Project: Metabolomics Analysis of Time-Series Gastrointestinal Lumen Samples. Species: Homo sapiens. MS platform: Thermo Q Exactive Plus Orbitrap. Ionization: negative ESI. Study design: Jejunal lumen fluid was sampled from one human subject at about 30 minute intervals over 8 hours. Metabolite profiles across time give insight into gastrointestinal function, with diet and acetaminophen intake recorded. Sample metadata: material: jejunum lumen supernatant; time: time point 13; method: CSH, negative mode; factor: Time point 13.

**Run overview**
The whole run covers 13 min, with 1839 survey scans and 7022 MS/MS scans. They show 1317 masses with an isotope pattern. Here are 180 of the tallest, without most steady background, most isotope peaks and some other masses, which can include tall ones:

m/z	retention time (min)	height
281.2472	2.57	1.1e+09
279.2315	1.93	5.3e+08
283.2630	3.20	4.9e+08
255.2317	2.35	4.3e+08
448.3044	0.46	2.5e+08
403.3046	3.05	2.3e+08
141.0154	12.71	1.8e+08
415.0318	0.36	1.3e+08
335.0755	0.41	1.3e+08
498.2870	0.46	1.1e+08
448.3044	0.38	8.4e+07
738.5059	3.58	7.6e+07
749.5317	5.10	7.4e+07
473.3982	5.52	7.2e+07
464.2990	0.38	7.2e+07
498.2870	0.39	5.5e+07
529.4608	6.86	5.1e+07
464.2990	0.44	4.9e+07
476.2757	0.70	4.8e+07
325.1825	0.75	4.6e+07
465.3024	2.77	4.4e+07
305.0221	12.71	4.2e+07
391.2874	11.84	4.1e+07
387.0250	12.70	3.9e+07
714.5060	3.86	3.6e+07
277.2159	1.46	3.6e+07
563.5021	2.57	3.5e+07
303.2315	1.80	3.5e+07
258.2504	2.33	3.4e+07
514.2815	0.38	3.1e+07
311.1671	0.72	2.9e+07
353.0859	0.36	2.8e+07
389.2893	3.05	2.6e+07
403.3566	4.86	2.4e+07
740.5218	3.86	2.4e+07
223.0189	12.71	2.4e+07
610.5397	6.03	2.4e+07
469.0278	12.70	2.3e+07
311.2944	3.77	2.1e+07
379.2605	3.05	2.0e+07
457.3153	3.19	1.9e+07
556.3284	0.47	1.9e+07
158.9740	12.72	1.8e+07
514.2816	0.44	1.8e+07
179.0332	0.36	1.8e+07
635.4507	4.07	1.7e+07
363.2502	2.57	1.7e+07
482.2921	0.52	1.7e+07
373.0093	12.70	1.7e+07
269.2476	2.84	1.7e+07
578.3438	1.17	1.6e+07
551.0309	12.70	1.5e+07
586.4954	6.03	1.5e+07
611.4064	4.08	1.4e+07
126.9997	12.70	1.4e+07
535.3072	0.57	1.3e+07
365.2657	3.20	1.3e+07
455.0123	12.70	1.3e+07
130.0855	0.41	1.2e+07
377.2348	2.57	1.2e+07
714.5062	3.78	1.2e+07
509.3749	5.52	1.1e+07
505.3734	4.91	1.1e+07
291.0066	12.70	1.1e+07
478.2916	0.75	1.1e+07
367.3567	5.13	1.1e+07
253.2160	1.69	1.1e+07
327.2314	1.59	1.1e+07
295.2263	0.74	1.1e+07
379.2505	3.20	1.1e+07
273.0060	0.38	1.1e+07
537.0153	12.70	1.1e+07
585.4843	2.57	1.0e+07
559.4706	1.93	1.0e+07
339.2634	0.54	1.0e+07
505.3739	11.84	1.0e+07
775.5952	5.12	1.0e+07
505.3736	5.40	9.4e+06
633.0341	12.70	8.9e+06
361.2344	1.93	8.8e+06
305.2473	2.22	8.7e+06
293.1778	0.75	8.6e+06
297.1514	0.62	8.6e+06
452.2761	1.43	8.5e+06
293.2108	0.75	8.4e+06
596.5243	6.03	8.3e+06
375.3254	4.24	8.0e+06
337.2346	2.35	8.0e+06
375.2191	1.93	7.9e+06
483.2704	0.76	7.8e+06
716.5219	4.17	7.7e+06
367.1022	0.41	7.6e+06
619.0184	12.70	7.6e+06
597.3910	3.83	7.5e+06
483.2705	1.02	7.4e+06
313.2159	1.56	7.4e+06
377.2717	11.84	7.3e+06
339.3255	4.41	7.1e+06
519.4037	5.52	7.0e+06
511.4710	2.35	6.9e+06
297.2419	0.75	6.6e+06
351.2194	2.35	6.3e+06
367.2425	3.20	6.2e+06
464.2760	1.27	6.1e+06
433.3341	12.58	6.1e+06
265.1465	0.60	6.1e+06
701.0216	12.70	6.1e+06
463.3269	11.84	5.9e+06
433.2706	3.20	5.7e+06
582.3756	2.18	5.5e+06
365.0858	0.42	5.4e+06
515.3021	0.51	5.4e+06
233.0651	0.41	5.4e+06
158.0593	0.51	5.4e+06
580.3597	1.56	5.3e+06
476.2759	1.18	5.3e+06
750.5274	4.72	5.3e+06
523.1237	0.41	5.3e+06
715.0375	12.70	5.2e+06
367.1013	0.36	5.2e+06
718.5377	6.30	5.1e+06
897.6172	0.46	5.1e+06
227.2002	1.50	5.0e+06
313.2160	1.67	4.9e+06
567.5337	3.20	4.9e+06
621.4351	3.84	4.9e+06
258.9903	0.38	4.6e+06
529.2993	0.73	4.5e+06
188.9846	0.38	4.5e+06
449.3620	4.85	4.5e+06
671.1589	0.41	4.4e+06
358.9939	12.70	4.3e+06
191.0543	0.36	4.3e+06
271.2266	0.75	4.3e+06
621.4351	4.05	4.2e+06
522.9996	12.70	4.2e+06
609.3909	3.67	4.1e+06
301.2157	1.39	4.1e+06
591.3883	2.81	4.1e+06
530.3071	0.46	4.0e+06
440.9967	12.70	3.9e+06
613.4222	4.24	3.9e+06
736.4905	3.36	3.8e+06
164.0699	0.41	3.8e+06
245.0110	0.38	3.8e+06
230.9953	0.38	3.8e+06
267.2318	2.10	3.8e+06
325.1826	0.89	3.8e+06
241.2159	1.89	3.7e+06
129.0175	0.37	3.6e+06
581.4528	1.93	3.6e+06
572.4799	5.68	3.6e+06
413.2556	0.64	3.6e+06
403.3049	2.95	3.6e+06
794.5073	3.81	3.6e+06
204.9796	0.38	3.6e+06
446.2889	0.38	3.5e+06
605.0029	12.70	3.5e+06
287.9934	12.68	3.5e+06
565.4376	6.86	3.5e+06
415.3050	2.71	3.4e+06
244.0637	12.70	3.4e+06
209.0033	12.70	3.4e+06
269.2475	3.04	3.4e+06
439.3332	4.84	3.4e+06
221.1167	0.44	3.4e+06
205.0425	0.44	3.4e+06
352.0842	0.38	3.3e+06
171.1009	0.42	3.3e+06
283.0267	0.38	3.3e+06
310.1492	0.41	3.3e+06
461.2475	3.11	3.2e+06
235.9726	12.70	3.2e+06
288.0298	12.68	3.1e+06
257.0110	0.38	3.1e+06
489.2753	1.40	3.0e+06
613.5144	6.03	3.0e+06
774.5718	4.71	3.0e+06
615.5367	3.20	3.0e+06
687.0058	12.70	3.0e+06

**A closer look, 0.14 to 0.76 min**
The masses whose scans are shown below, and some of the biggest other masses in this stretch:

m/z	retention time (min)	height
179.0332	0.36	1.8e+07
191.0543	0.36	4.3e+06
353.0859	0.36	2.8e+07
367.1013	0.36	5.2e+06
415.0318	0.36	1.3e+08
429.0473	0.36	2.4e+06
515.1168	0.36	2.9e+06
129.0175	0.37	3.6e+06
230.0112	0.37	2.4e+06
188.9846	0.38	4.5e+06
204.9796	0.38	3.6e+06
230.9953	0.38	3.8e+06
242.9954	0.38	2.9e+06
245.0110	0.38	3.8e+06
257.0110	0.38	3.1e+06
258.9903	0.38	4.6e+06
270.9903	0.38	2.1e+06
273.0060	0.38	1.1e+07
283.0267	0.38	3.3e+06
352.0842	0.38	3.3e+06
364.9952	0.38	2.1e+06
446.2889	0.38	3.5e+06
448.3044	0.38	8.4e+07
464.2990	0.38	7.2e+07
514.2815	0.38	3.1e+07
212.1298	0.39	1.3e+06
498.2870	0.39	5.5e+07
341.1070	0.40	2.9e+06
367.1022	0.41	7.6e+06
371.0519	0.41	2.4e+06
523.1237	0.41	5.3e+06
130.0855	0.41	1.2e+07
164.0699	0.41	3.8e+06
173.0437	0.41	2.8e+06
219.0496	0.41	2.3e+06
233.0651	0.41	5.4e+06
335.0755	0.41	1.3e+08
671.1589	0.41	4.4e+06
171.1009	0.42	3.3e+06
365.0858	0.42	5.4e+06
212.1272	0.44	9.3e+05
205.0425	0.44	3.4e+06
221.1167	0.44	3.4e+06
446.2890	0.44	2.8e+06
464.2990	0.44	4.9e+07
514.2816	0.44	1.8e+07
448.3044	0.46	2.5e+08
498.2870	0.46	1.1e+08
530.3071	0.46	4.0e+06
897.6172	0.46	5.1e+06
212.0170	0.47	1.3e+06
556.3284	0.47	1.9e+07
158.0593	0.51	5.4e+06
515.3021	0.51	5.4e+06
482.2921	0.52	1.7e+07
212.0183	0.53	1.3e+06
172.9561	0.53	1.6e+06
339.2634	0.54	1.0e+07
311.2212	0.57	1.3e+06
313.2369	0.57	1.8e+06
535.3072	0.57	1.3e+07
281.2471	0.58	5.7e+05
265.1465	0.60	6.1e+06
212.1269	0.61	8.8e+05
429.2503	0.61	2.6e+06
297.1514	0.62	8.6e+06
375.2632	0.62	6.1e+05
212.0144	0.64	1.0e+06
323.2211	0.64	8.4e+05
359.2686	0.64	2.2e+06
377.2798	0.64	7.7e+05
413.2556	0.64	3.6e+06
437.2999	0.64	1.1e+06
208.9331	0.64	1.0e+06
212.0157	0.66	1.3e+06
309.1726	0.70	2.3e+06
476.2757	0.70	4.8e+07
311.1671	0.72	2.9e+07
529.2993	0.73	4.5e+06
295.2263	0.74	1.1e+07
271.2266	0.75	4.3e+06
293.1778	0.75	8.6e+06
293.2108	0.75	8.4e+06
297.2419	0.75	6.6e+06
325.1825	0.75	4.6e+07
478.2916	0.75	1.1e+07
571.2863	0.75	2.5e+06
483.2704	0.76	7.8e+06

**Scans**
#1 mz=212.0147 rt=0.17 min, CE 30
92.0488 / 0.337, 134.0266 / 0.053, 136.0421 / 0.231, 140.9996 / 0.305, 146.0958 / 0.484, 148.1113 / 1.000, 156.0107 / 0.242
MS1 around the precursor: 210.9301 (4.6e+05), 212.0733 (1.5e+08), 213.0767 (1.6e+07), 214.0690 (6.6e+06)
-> No formula scored well. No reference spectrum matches. The spectrum may be mixed.

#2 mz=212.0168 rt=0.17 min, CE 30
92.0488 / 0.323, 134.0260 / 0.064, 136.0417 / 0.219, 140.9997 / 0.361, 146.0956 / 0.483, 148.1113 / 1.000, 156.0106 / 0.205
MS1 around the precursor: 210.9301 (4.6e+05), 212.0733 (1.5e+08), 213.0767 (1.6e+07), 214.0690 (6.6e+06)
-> No formula scored well. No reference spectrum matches. The spectrum may be mixed.

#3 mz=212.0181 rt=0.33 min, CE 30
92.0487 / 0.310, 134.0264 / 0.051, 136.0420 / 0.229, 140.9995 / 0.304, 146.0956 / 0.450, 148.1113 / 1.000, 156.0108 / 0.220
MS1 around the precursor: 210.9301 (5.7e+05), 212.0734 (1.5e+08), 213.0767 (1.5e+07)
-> No formula scored well. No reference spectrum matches. The spectrum may be mixed.

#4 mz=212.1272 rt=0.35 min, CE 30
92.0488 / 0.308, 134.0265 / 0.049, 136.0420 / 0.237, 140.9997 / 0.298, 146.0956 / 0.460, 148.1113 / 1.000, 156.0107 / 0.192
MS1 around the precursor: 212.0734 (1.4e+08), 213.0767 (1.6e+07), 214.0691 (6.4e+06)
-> Losses from the precursor: CH2O2 + H2O to 148.1113. No formula scored well. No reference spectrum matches. The spectrum may be mixed.

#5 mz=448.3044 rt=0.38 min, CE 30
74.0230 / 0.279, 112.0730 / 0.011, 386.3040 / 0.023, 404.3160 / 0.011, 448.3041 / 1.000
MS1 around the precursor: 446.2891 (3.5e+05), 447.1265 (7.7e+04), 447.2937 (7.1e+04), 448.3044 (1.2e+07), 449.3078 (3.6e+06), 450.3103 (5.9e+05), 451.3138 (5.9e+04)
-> The ion is C26H42NO5-. A better scan would help confirm this.

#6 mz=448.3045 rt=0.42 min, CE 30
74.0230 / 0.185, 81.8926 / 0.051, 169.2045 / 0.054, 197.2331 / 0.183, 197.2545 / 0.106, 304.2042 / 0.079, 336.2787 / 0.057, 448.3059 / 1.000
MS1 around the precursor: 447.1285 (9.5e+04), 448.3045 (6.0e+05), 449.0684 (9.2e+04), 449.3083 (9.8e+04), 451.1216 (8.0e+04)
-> Best ion formula, uncertain: C26H42NO5-.

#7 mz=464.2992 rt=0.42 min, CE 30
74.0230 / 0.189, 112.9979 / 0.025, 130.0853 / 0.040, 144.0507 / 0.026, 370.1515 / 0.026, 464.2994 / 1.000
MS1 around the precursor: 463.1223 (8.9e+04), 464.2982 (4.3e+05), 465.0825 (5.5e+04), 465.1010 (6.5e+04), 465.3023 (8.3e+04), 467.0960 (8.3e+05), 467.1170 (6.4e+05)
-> The ion is C26H42NO6-. A better scan would help confirm this.

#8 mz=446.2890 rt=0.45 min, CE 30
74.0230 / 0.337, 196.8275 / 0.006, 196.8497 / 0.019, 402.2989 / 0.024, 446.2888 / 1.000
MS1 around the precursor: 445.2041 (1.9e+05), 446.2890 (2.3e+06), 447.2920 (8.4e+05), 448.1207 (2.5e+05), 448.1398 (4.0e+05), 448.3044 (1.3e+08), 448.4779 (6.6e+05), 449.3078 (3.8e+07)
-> Best ion formula, uncertain: C26H40NO5-.

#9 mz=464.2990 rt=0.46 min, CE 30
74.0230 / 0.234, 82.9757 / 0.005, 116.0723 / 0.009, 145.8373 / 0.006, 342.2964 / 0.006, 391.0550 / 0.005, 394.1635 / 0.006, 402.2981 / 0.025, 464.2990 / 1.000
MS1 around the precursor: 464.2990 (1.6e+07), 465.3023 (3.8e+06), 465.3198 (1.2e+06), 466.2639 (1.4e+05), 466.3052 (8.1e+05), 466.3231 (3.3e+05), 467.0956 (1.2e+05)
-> The ion is C26H42NO6-. A better scan would help confirm this.

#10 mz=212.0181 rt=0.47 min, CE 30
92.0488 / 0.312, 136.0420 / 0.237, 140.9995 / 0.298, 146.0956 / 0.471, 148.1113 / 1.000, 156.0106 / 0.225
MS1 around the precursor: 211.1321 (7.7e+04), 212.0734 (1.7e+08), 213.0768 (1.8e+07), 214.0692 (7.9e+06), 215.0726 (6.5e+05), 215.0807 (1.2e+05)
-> No formula scored well. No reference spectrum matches. The spectrum may be mixed.

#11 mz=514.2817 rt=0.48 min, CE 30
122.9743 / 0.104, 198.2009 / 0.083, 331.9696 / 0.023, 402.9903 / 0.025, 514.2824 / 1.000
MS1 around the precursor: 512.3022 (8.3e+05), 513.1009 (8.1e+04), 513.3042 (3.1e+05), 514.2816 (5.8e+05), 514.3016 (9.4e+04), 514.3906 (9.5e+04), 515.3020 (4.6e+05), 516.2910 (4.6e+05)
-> Tentatively Taurocholic acid, CC(CCC(=O)NCCS(=O)(=O)O)C1CCC2C3C(O)CC4CC(O)CCC4(C)C3CC(O)C12C or a related isomer (C26H45NO7S, [M-H]-).

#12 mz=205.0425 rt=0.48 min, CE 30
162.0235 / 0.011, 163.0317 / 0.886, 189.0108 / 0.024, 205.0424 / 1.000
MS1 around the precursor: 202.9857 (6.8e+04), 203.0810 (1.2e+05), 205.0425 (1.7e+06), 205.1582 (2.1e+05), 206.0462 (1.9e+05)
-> C10H9N2OS-; most likely C10H10N2OS as [M-H]-. No structure assigned. Estimated probability 0.76.
Annotated peaks:
- 163.0317 C8H7N2S- loss of C2H2O
- 205.0424 C10H9N2OS- precursor

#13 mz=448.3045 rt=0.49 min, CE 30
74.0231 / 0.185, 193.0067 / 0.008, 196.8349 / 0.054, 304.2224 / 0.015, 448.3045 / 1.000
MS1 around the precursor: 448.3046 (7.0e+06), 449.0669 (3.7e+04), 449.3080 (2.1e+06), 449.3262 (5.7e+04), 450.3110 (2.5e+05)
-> The ion is C26H42NO5-.

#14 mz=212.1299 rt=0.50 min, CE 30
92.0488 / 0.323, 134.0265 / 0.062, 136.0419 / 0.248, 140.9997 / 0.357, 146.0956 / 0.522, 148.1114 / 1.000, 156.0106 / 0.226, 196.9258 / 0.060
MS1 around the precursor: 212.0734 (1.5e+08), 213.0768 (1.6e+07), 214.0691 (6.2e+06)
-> No formula scored well. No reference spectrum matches. The spectrum may be mixed.

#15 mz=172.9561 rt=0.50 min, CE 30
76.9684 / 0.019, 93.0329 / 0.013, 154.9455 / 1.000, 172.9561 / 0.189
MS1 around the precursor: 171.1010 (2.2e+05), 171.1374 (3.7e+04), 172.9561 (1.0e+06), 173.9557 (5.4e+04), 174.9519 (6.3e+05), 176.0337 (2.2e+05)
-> Reads as inorganic or metal-containing ion. Estimated probability 0.80.

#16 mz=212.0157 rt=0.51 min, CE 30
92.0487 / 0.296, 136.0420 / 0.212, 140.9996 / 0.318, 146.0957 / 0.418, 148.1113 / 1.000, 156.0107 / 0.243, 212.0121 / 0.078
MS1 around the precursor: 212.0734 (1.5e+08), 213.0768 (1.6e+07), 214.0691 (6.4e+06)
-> No formula scored well. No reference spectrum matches. The spectrum may be mixed.

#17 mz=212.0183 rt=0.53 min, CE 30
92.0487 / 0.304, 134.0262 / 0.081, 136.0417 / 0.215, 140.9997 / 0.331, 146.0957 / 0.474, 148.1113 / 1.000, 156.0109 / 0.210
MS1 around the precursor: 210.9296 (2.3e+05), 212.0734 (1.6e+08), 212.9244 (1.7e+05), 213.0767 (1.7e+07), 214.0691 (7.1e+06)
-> No formula scored well. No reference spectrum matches. The spectrum may be mixed.

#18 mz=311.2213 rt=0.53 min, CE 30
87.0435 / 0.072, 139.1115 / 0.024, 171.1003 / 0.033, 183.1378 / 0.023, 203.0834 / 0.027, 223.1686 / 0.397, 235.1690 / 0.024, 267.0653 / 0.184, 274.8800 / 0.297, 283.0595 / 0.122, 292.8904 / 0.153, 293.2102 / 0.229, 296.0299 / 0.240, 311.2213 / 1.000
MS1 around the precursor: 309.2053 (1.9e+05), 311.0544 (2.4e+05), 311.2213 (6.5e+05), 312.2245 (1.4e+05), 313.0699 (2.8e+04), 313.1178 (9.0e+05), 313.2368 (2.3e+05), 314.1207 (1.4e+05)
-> C18H31O4-; most likely C18H32O4 as [M-H]-. No structure assigned.

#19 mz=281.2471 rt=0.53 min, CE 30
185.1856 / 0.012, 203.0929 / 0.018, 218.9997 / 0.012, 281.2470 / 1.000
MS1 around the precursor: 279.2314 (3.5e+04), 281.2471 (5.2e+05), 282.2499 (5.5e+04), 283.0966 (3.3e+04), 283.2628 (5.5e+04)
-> Best ion formula, uncertain: C18H33O2-.

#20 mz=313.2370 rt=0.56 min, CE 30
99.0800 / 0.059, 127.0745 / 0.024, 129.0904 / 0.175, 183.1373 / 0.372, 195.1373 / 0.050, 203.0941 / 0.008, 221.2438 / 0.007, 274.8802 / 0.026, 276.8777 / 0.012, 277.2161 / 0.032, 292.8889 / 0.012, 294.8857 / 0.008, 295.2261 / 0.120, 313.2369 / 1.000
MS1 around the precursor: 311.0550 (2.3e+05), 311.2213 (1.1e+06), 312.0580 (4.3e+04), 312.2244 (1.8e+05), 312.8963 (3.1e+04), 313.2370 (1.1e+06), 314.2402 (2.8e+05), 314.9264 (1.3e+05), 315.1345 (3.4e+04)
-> [M-H]- of FA 18:1;O2, C18H34O4; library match, given at the level the spectrum supports.
Annotated peaks:
- 99.0800 C6H11O-
- 127.0745 C7H11O2-
- 129.0904 C7H13O2-
- 183.1373 C11H19O2-
- 195.1373 C12H19O2-
- 277.2161 C18H29O2- loss of 2 H2O
- 295.2261 C18H31O3- loss of H2O
- 313.2369 C18H33O4- precursor

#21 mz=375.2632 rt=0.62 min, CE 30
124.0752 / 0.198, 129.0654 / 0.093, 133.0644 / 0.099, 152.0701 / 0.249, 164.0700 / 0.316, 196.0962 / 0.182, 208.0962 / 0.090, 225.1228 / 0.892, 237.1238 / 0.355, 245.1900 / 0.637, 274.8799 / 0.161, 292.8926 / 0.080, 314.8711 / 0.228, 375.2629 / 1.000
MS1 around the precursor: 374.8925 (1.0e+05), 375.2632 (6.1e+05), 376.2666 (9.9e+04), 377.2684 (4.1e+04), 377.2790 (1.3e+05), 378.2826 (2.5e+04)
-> Candidate ion formulas, none certain: C22H35N2O3-, score 0.86. The first would be C22H36N2O3 as [M-H]-. Assuming C22H35N2O3-: fragments: 245.1900 C17H25O-, 237.1238 C12H17N2O3-, 225.1228 C11H17N2O3-, 208.0962 C11H14NO3-, 196.0962 C10H14NO3-, 164.0700 C9H10NO2-, 152.0701 C8H10NO2-, 133.0644 C9H9O-, 129.0654 C5H9N2O2-, 124.0752 C7H10NO-. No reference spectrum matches.

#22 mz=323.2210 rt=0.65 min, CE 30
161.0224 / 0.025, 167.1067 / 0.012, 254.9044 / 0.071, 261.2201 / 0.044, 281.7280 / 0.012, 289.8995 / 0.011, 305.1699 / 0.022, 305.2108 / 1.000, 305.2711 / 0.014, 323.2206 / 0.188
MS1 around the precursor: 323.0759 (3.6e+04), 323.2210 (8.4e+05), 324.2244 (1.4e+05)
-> Ion C19H31O4-; neutral C19H32O4, RDBE 4; structure open.
Annotated peaks:
- 261.2201 C18H29O- loss of CH2O3
- 305.2108 C19H29O3- loss of H2O
- 323.2206 C19H31O4- precursor

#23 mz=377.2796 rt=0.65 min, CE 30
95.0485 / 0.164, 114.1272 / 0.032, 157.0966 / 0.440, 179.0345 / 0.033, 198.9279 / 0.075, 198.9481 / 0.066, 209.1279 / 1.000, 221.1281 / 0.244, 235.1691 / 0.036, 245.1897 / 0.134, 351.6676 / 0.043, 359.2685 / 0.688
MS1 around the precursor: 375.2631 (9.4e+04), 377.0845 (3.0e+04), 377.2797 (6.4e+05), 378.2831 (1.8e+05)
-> Best ion formula, uncertain: C22H37N2O3-. Another ion of the same compound would help confirm this. Estimated probability 0.73.
Annotated peaks:
- 95.0485 C6H7O-
- 157.0966 C7H13N2O2-
- 209.1279 C11H17N2O2-
- 221.1281 C12H17N2O2-
- 245.1897 C17H25O-
- 359.2685 C22H35N2O2- loss of H2O

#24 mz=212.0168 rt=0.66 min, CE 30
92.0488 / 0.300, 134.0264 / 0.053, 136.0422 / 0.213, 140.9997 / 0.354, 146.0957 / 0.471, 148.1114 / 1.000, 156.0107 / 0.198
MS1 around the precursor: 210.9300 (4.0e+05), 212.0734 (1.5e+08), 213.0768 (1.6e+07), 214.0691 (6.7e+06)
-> No formula scored well. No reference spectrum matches. The spectrum may be mixed.

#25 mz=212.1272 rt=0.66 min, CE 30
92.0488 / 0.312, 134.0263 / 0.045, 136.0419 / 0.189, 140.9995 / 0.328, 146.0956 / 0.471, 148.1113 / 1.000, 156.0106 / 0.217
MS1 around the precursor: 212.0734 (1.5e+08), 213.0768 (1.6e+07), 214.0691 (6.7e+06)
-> Losses from the precursor: CH2O2 + H2O to 148.1113. No formula scored well. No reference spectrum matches. The spectrum may be mixed.

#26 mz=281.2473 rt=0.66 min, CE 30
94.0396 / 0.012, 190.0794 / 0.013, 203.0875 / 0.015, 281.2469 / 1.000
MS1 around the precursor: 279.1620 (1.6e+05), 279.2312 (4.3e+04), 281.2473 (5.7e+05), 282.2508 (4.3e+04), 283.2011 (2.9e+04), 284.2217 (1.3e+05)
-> Best ion formula, uncertain: C18H33O2-.

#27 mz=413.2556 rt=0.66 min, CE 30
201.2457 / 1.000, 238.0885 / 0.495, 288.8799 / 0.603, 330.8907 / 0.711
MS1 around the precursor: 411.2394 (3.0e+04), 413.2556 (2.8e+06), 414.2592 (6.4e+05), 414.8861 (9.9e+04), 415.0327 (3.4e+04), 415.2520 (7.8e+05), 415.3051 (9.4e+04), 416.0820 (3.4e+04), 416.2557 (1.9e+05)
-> Elutes with scan 23, and the two masses fit one molecule, C22H38N2O3, as [M-H]- there and [M+Cl]- here. Going by this scan only: Best ion formula, uncertain: C22H37O7-. Another ion of the same compound would help confirm this. Much of the strong signal is not assigned to this ion.

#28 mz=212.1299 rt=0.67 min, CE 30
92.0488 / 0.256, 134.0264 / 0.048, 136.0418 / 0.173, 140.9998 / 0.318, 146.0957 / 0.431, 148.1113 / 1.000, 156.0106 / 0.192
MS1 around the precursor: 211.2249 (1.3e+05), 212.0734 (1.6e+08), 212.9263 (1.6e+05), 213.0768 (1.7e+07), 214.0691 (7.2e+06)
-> No formula scored well. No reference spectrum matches. The spectrum may be mixed.

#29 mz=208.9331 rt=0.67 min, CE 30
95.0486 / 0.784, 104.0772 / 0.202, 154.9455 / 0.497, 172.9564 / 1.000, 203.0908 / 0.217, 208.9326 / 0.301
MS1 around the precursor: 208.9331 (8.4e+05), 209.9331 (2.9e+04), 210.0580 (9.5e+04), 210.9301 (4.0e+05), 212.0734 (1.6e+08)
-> Best ion formula, uncertain: C7H4Cl3O-. A better scan would help confirm this. Estimated probability 0.82.
Annotated peaks:
- 172.9564 C7H3Cl2O- loss of HCl
- 208.9326 C7H4Cl3O- precursor

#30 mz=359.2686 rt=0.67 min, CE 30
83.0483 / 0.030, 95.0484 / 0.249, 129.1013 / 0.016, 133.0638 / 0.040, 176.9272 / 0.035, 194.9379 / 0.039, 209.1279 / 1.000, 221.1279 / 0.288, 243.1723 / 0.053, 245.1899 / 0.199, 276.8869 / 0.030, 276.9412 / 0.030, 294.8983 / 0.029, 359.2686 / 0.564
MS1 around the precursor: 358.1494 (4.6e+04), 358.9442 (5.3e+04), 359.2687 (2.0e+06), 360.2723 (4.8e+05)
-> Comes out with scan 23, and together they fit one molecule, C22H38N2O3, as [M-H]- there and [M-H-H2O]- here. So this ion is probably C22H35N2O2-.
Annotated peaks:
- 209.1279 C11H17N2O2-
- 221.1279 C12H17N2O2-
- 243.1723 C17H23O-
- 245.1899 C17H25O-
- 359.2686 C22H35N2O2- precursor

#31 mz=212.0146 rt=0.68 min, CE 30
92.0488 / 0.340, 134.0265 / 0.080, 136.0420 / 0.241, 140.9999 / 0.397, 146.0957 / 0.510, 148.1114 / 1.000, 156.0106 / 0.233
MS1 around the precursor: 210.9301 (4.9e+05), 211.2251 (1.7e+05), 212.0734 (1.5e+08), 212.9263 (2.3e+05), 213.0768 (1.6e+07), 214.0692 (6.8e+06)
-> No formula scored well. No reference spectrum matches. The spectrum may be mixed.

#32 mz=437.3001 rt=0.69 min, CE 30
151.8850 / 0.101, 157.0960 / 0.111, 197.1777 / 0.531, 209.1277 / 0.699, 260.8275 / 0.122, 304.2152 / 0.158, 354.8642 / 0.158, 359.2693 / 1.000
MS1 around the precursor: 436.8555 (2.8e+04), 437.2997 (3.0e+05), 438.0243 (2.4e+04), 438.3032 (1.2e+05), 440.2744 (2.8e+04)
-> Appears at about the same time as scan 23, and together they fit one molecule, C22H38N2O3, as [M-H]- there and [M+CH3COO]- here. Going by this scan only: Candidate ion formulas, none certain: C24H41N2O5-, score 0.48. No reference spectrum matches.

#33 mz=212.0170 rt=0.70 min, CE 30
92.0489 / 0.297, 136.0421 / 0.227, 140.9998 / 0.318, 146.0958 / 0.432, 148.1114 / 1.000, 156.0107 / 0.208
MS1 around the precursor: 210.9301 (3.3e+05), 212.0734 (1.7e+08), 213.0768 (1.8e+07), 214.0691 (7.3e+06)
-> No formula scored well. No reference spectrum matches. The spectrum may be mixed.

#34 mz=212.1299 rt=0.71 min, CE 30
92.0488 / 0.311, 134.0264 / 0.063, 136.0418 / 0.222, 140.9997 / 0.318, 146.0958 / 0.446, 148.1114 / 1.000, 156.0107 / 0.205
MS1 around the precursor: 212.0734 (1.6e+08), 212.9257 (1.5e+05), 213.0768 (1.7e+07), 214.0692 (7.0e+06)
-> No formula scored well. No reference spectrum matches. The spectrum may be mixed.

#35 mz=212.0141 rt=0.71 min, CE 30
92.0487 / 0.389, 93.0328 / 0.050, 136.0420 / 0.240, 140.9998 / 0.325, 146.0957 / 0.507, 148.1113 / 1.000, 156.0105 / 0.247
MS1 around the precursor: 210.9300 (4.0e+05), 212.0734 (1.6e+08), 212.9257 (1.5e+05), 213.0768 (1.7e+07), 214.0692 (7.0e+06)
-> No formula scored well. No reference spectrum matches. The spectrum may be mixed.

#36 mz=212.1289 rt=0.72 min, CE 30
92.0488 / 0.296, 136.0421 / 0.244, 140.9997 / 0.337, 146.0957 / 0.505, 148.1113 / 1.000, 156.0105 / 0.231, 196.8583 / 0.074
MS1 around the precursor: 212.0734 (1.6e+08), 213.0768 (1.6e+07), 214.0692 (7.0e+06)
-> Losses from the precursor: CH2O2 + H2O to 148.1113. No formula scored well. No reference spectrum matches. The spectrum may be mixed.

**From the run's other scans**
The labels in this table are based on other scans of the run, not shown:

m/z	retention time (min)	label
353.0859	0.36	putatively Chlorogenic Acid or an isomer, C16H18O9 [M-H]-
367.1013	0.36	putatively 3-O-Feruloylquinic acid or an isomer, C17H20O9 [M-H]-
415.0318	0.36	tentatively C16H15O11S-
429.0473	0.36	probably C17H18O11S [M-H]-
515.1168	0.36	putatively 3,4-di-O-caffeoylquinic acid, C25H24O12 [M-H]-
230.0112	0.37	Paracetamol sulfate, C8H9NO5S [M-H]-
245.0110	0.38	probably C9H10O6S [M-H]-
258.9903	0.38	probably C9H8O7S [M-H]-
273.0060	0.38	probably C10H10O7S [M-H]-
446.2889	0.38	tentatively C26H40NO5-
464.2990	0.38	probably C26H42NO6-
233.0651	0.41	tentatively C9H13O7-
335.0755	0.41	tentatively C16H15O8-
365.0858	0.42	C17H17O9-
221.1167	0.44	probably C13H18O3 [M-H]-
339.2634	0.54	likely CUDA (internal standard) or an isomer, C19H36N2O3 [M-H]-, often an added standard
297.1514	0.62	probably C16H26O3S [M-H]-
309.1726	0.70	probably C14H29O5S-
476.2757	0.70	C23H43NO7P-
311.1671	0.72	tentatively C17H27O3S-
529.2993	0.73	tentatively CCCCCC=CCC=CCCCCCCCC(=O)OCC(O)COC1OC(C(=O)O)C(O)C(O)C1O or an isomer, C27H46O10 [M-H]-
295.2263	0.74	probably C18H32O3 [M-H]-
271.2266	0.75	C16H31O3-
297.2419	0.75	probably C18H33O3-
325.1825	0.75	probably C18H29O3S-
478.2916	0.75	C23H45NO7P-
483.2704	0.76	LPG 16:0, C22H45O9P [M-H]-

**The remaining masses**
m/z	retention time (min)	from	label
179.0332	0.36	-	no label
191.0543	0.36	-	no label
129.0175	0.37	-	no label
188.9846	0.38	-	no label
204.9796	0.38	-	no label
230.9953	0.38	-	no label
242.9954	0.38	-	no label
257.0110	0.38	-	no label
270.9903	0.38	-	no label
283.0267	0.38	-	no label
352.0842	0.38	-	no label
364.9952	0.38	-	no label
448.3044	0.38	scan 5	probably C26H42NO5-
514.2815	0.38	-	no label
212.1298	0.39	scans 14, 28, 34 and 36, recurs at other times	no label (perhaps background, or a peak's tail)
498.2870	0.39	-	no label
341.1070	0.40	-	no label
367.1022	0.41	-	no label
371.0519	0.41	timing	probably [M+Cl]- of the molecule that gives 335.0755 (tentatively C16H16O8)
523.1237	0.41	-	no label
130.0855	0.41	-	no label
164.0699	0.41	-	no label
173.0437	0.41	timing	probably [M-H]- of the molecule that gives 233.0651 (tentatively C7H10O5)
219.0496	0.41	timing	probably [M+HCOO]- of the molecule that gives 233.0651 (tentatively C7H10O5)
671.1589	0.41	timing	probably [2M-H]- of the molecule that gives 335.0755 (tentatively C16H16O8)
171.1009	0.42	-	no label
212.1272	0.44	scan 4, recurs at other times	no label (perhaps background, or a peak's tail)
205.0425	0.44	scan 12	probably C10H10N2OS [M-H]-
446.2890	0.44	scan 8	tentatively C26H40NO5-
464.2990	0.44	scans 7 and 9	probably C26H42NO6-
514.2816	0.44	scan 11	tentatively Taurocholic acid or an isomer, C26H45NO7S [M-H]-
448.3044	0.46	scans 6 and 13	tentatively C26H42NO5-, which with 530.3071 and 897.6172 fits [M-H]- of C26H43NO5
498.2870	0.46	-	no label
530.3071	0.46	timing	probably [M-H+CH3COONa]- of the molecule that gives 448.3044 (tentatively C26H43NO5)
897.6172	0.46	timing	probably [2M-H]- of the molecule that gives 448.3044 (tentatively C26H43NO5)
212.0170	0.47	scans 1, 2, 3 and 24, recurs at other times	no label (perhaps background, or a peak's tail)
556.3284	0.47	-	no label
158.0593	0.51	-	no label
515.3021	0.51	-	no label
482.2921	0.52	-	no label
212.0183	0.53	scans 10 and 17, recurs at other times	no label (perhaps background, or a peak's tail)
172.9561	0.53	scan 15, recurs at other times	probably an inorganic or metal-containing ion (perhaps background, or a peak's tail)
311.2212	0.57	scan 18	probably C18H32O4 [M-H]-
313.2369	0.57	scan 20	putatively FA 18:1;O2, C18H34O4 [M-H]-
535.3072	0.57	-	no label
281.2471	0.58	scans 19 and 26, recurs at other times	tentatively C18H33O2- (perhaps background, or a peak's tail)
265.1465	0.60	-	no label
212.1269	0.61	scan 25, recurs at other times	no label (perhaps background, or a peak's tail)
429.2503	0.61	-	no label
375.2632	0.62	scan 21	no label
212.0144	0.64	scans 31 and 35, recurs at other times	no label (perhaps background, or a peak's tail)
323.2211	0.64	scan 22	C19H31O4-
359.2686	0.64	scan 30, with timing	probably [M-H-H2O]- of the molecule that gives 377.2798 (tentatively C22H38N2O3)
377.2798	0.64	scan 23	tentatively C22H37N2O3-, which with 437.2999, 413.2556 and 359.2686 fits [M-H]- of C22H38N2O3
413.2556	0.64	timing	probably [M+Cl]- of the molecule that gives 377.2798 (tentatively C22H38N2O3)
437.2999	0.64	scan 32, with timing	probably [M+CH3COO]- of the molecule that gives 377.2798 (tentatively C22H38N2O3)
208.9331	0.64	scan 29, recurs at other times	tentatively C7H4Cl3O- (perhaps background, or a peak's tail)
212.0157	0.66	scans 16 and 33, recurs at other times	no label (perhaps background, or a peak's tail)
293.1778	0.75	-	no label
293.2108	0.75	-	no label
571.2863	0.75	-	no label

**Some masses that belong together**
- At 0.41 min, 3 masses probably come from one molecule, C16H16O8: 335.0755 [M-H]-, 371.0519 [M+Cl]- and 671.1589 [2M-H]-.
- At 0.41 min, 3 masses probably come from one molecule, C7H10O5: 233.0651 [M+CH3COO]-, 173.0437 [M-H]- and 219.0496 [M+HCOO]-.
- At 0.46 min, 3 masses probably come from one molecule, C26H43NO5: 448.3044 [M-H]-, 530.3071 [M-H+CH3COONa]- and 897.6172 [2M-H]-.
- At 0.64 min, 4 masses probably come from one molecule, C22H38N2O3: 377.2798 [M-H]-, 437.2999 [M+CH3COO]-, 413.2556 [M+Cl]- and 359.2686 [M-H-H2O]-.